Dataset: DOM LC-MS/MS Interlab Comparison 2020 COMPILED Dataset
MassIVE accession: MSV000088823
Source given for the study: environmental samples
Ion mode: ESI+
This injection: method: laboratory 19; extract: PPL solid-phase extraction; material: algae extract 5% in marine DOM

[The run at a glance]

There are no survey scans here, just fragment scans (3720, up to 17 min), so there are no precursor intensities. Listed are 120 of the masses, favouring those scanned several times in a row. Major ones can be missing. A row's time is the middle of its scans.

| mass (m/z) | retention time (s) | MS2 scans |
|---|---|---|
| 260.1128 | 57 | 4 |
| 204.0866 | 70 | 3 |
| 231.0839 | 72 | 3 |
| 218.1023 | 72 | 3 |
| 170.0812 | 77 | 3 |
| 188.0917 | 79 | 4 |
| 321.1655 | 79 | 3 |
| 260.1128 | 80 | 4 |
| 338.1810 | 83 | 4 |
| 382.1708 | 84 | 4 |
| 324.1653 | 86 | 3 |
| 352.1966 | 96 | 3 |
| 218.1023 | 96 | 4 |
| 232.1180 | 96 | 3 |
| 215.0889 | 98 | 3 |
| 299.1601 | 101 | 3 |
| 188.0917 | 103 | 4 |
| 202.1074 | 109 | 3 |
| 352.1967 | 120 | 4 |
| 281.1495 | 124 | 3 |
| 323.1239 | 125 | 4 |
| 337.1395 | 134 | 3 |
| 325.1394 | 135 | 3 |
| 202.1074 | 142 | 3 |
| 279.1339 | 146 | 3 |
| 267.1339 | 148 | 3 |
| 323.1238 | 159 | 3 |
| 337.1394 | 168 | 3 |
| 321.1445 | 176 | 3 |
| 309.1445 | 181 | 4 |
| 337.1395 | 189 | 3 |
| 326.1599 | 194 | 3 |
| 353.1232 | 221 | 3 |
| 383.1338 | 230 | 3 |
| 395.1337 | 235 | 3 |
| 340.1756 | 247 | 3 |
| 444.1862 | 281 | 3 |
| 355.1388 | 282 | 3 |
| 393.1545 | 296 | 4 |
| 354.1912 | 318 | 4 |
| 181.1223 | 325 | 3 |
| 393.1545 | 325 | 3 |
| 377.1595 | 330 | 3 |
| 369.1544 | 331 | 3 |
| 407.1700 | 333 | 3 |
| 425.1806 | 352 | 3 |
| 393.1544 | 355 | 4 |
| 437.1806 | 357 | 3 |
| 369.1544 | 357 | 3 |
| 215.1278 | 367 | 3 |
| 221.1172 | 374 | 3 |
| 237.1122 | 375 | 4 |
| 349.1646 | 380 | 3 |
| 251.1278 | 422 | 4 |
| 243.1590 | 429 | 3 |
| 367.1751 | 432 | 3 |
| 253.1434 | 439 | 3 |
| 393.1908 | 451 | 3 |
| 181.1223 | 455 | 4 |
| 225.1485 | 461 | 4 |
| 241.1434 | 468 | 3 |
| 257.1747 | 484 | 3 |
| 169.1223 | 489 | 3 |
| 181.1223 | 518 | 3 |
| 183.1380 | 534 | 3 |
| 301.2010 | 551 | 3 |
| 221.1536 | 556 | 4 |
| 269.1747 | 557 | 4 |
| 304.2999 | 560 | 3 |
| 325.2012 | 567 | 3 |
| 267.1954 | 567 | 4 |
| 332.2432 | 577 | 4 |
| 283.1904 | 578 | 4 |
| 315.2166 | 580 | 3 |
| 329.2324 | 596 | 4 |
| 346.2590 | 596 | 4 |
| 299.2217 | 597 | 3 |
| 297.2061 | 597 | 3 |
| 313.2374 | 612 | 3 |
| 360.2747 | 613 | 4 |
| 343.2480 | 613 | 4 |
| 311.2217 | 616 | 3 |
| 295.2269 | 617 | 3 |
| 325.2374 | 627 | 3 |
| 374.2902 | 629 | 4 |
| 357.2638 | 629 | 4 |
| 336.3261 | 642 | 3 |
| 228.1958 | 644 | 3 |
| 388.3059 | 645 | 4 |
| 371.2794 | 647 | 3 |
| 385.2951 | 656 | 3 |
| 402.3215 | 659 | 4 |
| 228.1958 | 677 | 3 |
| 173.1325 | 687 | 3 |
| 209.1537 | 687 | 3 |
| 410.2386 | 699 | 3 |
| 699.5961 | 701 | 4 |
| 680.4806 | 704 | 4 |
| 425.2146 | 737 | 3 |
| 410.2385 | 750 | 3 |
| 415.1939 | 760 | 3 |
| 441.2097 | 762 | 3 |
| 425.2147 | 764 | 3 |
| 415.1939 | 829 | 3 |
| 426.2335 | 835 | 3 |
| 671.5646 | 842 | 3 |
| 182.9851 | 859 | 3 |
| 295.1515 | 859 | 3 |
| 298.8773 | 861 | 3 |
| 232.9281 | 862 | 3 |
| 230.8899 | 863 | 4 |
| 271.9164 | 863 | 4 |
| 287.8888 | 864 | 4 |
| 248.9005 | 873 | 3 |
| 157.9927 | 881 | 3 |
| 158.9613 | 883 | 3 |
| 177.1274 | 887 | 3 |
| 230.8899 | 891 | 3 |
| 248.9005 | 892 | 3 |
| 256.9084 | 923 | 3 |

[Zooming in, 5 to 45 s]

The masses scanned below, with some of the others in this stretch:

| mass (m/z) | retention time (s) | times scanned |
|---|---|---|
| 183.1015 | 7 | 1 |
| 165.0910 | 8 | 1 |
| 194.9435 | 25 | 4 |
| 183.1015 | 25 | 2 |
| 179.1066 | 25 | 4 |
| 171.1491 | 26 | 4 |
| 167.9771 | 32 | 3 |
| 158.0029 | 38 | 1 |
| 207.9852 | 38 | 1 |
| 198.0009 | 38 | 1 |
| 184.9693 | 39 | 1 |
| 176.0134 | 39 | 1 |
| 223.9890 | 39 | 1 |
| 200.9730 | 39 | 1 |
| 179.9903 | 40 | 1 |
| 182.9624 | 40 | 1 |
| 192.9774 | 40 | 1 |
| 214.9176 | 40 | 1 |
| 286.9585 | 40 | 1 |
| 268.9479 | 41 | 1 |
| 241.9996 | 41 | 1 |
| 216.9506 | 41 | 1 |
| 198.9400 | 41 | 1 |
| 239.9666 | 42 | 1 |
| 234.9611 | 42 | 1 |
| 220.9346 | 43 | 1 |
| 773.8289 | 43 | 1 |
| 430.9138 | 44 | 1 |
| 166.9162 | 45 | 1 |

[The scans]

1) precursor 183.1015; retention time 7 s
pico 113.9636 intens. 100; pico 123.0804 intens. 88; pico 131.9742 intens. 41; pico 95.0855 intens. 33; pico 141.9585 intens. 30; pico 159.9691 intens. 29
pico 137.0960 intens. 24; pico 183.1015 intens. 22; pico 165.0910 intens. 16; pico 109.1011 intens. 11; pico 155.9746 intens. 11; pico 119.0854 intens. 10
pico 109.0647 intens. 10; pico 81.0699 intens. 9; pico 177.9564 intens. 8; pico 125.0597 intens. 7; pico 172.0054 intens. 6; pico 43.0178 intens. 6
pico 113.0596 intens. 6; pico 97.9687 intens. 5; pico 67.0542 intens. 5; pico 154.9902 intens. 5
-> Best ion formula, uncertain: C10H15O3+. This scan alone may not settle the call. Some main peaks are unassigned, so the spectrum may be mixed.

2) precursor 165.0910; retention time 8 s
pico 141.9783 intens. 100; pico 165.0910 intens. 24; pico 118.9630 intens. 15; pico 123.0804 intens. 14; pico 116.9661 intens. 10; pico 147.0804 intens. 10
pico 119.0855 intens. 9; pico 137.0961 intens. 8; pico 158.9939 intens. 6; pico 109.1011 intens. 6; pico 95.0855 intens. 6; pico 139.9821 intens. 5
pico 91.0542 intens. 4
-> Ion formula C10H13O2+; adduct and structure open. Some main peaks are unassigned, so the spectrum may be mixed.

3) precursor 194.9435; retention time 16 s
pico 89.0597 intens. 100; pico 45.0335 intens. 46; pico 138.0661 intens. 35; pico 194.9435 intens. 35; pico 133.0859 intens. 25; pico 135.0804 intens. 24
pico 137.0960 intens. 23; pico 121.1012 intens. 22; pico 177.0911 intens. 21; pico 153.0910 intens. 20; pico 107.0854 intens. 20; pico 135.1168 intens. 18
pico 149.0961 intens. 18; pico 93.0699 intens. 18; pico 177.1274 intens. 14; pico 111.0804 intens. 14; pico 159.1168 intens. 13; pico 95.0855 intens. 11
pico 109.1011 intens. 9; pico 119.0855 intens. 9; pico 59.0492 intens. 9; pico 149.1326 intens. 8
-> No annotation.

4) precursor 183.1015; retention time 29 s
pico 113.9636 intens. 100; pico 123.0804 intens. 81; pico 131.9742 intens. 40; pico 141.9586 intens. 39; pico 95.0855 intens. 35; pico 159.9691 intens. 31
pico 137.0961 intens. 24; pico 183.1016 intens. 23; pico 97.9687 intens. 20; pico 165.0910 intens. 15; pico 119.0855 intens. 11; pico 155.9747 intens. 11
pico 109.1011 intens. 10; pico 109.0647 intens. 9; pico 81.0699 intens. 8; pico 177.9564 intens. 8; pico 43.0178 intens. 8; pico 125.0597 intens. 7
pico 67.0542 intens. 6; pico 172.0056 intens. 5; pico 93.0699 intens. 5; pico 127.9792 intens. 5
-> Ion formula C10H15O3+; adduct and structure open. This scan alone may not settle the call. Some main peaks are unassigned, so the spectrum may be mixed.

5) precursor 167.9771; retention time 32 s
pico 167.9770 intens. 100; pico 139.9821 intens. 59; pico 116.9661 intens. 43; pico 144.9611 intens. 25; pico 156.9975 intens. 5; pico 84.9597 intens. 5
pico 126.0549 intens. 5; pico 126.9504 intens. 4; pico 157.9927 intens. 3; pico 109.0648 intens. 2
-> Neutral losses: CO to 139.9821.

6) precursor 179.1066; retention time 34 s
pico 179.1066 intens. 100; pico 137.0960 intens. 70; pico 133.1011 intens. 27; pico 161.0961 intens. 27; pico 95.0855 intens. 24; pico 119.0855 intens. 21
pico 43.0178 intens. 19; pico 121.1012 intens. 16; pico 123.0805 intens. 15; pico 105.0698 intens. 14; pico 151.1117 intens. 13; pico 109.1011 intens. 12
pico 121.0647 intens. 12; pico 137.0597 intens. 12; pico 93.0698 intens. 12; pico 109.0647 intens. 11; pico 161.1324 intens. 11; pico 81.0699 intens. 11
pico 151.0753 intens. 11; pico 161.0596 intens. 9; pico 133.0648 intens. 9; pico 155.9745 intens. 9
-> Likely formula C11H14O2 ([M+H]+, ion C11H15O2+). Likely class: Organooxygen compounds.
Possible structures for C11H14O2 [M+H]+ (probability):
3-acetyl-2,4,4-trimethylcyclohexa-2,5-dien-1-one, CC(=O)C1=C(C)C(=O)C=CC1(C)C (0.16)
2,6-dimethyl-6-(2-oxopropyl)cyclohexa-2,4-dien-1-one, CC(=O)CC1(C)C=CC=C(C)C1=O (0.10)
5-acetyl-4,6,6-trimethylcyclohexa-2,4-dien-1-one, CC(=O)C1=C(C)C=CC(=O)C1(C)C (0.07)
something else (0.67)
Peak formulas, by exact mass:
179.1066: precursor
161.0961: C11H13O+
151.1117: C10H15O+
151.0753: C9H11O2+
137.0960: C9H13O+
137.0597: C8H9O2+
133.1011: C10H13+
133.0648: C9H9O+
121.0647: C8H9O+
119.0855: C9H11+
109.1011: C8H13+
109.0647: C7H9O+
105.0698: C8H9+
95.0855: C7H11+
93.0698: C7H9+
81.0699: C6H9+
43.0178: C2H3O+

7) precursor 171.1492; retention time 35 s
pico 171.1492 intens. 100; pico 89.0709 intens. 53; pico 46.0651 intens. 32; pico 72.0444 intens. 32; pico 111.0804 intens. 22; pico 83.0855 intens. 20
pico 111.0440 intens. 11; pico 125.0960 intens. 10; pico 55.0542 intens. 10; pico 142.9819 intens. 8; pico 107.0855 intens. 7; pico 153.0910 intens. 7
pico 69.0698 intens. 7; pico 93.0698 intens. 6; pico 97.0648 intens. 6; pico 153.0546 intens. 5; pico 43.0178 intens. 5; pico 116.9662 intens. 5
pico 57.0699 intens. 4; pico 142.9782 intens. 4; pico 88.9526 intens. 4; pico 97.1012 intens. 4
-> Likely formula C9H18N2O ([M+H]+, ion C9H19N2O+).
Possible structures for C9H18N2O [M+H]+ (probability):
3-Cyclohexyl-1,1-dimethylurea, CN(C)C(=O)NC1CCCCC1 (0.38)
something else (0.62)
Peak formulas, by exact mass:
171.1492: precursor
125.0960: C8H13O+
111.0804: C7H11O+
107.0855: C8H11+
97.1012: C7H13+
97.0648: C6H9O+
93.0698: C7H9+
89.0709: C3H9N2O+
83.0855: C6H11+
72.0444: C3H6NO+
69.0698: C5H9+
57.0699: C4H9+
55.0542: C4H7+
46.0651: C2H8N+
43.0178: C2H3O+

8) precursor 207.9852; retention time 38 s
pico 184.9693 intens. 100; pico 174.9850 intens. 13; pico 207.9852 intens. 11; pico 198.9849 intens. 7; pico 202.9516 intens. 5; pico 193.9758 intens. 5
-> Reads as inorganic or metal-containing ion.

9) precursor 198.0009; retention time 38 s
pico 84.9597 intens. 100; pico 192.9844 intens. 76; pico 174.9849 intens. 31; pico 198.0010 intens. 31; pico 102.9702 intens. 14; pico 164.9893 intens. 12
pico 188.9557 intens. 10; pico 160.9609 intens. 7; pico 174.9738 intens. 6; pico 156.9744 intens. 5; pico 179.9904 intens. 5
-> Reads as inorganic or metal-containing ion.

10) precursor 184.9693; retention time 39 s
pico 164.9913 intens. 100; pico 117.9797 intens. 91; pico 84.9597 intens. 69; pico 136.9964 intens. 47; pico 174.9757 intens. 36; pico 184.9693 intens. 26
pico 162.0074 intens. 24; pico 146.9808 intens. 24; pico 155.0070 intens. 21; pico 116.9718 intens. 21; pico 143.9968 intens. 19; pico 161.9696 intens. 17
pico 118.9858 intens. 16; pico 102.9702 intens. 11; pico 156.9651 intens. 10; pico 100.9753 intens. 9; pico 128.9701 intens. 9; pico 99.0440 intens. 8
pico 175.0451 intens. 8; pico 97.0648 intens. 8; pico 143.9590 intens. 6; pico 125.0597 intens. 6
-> Reads as inorganic or metal-containing ion. This scan alone may not settle the call.

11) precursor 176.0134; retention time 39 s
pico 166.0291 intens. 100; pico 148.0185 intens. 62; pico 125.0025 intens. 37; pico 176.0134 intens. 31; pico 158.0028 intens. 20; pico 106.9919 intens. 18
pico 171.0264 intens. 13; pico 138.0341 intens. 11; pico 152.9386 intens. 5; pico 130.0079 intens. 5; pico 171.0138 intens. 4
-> Neutral losses: H2O to 158.0028, CO to 148.0185.

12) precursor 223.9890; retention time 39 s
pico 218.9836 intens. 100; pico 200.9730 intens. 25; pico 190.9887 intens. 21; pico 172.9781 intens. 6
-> Reads as metal adduct ion.

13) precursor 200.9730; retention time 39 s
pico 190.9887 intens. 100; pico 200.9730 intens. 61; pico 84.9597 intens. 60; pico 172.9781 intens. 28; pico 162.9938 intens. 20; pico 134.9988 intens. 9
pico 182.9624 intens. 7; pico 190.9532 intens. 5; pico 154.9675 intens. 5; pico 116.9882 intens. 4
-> Probably not a sample metabolite as such: calcium adduct ion, CaC8H3NO3+.

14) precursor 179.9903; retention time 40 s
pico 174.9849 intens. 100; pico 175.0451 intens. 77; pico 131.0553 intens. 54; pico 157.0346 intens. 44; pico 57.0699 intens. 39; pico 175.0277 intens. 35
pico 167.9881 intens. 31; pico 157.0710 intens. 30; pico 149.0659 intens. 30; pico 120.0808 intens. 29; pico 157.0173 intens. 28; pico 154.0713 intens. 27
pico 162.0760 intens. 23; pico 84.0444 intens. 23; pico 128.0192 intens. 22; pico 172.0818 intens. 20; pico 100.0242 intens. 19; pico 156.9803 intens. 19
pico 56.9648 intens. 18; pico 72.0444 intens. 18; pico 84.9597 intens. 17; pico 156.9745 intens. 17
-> Neutral losses: HPO3 to 100.0242.

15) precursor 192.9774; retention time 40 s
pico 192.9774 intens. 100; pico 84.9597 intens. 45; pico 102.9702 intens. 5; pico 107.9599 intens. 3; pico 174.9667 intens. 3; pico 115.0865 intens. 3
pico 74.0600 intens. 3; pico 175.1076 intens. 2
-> Probably not a sample metabolite as such: calcium adduct ion, CaC3H4N3O3Na+.

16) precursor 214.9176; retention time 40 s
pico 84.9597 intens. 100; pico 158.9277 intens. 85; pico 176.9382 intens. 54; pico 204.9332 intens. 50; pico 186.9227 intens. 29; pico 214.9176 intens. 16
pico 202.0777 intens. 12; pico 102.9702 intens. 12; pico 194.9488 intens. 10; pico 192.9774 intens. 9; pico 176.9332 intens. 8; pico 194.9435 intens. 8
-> Reads as inorganic or metal-containing ion.

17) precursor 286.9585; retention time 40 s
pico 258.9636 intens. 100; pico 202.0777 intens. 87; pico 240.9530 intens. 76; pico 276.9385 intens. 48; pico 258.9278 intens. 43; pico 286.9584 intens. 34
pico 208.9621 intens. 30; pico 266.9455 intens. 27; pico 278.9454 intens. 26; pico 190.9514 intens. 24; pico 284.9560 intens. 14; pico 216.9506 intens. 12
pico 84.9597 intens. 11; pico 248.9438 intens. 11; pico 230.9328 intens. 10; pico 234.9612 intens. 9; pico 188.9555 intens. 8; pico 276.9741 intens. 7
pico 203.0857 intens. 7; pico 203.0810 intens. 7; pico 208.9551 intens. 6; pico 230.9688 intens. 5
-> Reads as inorganic or metal-containing ion.

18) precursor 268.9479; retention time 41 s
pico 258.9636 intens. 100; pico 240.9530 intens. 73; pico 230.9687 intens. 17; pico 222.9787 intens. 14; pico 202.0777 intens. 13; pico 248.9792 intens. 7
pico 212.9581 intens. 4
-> Reads as inorganic or metal-containing ion.

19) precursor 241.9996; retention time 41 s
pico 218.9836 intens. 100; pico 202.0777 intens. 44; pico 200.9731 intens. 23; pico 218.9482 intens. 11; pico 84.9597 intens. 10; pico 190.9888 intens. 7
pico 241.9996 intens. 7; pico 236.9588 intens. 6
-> Reads as inorganic or metal-containing ion.

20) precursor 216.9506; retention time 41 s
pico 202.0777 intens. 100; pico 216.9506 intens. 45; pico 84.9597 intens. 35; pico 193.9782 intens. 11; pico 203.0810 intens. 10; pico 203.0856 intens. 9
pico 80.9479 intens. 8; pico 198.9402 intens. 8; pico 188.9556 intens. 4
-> Reads as inorganic or metal-containing ion.

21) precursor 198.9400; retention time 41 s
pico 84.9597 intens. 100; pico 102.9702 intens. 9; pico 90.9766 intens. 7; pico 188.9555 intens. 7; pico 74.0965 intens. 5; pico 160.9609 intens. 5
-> Reads as inorganic or metal-containing ion.

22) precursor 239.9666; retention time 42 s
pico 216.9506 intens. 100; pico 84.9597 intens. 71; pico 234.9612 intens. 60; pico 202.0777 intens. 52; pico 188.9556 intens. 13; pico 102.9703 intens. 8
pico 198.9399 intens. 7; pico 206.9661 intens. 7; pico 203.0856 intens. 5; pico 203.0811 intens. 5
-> Reads as inorganic or metal-containing ion.

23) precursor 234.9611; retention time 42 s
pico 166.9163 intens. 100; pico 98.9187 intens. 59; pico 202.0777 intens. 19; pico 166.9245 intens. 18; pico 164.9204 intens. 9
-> Reads as inorganic or metal-containing ion.

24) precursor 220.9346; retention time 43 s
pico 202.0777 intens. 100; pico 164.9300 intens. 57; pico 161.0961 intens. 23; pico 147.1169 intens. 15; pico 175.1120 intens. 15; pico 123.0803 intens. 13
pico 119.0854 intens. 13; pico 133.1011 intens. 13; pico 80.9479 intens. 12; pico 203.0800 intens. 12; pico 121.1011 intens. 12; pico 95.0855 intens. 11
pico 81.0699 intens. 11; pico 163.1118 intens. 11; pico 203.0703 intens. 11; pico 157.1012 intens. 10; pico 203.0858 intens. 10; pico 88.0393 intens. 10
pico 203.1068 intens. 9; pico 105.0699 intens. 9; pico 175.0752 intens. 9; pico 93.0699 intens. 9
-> Unknown.

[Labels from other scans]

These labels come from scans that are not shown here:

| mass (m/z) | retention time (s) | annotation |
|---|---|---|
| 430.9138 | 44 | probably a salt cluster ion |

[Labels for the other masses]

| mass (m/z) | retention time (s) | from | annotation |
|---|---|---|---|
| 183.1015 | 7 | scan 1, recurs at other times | tentatively C10H15O3+ (the spectrum may be mixed) (perhaps background, or a peak's tail) |
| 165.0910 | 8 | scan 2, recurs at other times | probably C10H13O2+ (the spectrum may be mixed) (perhaps background, or a peak's tail) |
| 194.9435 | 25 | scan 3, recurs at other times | unassigned (perhaps background, or a peak's tail) |
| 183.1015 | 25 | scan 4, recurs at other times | probably C10H15O3+ (the spectrum may be mixed) (perhaps background, or a peak's tail) |
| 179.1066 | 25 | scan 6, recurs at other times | probably C11H14O2 [M+H]+ (perhaps background, or a peak's tail) |
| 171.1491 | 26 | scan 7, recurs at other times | probably C9H18N2O [M+H]+ (perhaps background, or a peak's tail) |
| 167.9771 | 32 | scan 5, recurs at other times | unassigned (perhaps background, or a peak's tail) |
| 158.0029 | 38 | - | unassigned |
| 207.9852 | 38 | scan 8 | probably an inorganic or metal-containing ion |
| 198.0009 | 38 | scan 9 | probably an inorganic or metal-containing ion |
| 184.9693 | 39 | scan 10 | probably an inorganic or metal-containing ion |
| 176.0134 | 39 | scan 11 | unassigned |
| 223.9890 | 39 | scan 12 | probably a metal adduct ion |
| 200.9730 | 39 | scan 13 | probably a calcium adduct ion |
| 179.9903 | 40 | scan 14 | unassigned |
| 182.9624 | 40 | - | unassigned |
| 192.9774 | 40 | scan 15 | probably a calcium adduct ion |
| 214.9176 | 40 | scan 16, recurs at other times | probably an inorganic or metal-containing ion (perhaps background, or a peak's tail) |
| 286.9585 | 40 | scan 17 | probably an inorganic or metal-containing ion |
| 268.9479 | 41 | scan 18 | probably an inorganic or metal-containing ion |
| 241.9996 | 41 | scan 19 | probably an inorganic or metal-containing ion |
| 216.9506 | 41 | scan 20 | probably an inorganic or metal-containing ion |
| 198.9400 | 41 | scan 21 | probably an inorganic or metal-containing ion |
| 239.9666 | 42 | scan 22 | probably an inorganic or metal-containing ion |
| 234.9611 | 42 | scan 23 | probably an inorganic or metal-containing ion |
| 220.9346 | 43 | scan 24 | unassigned |
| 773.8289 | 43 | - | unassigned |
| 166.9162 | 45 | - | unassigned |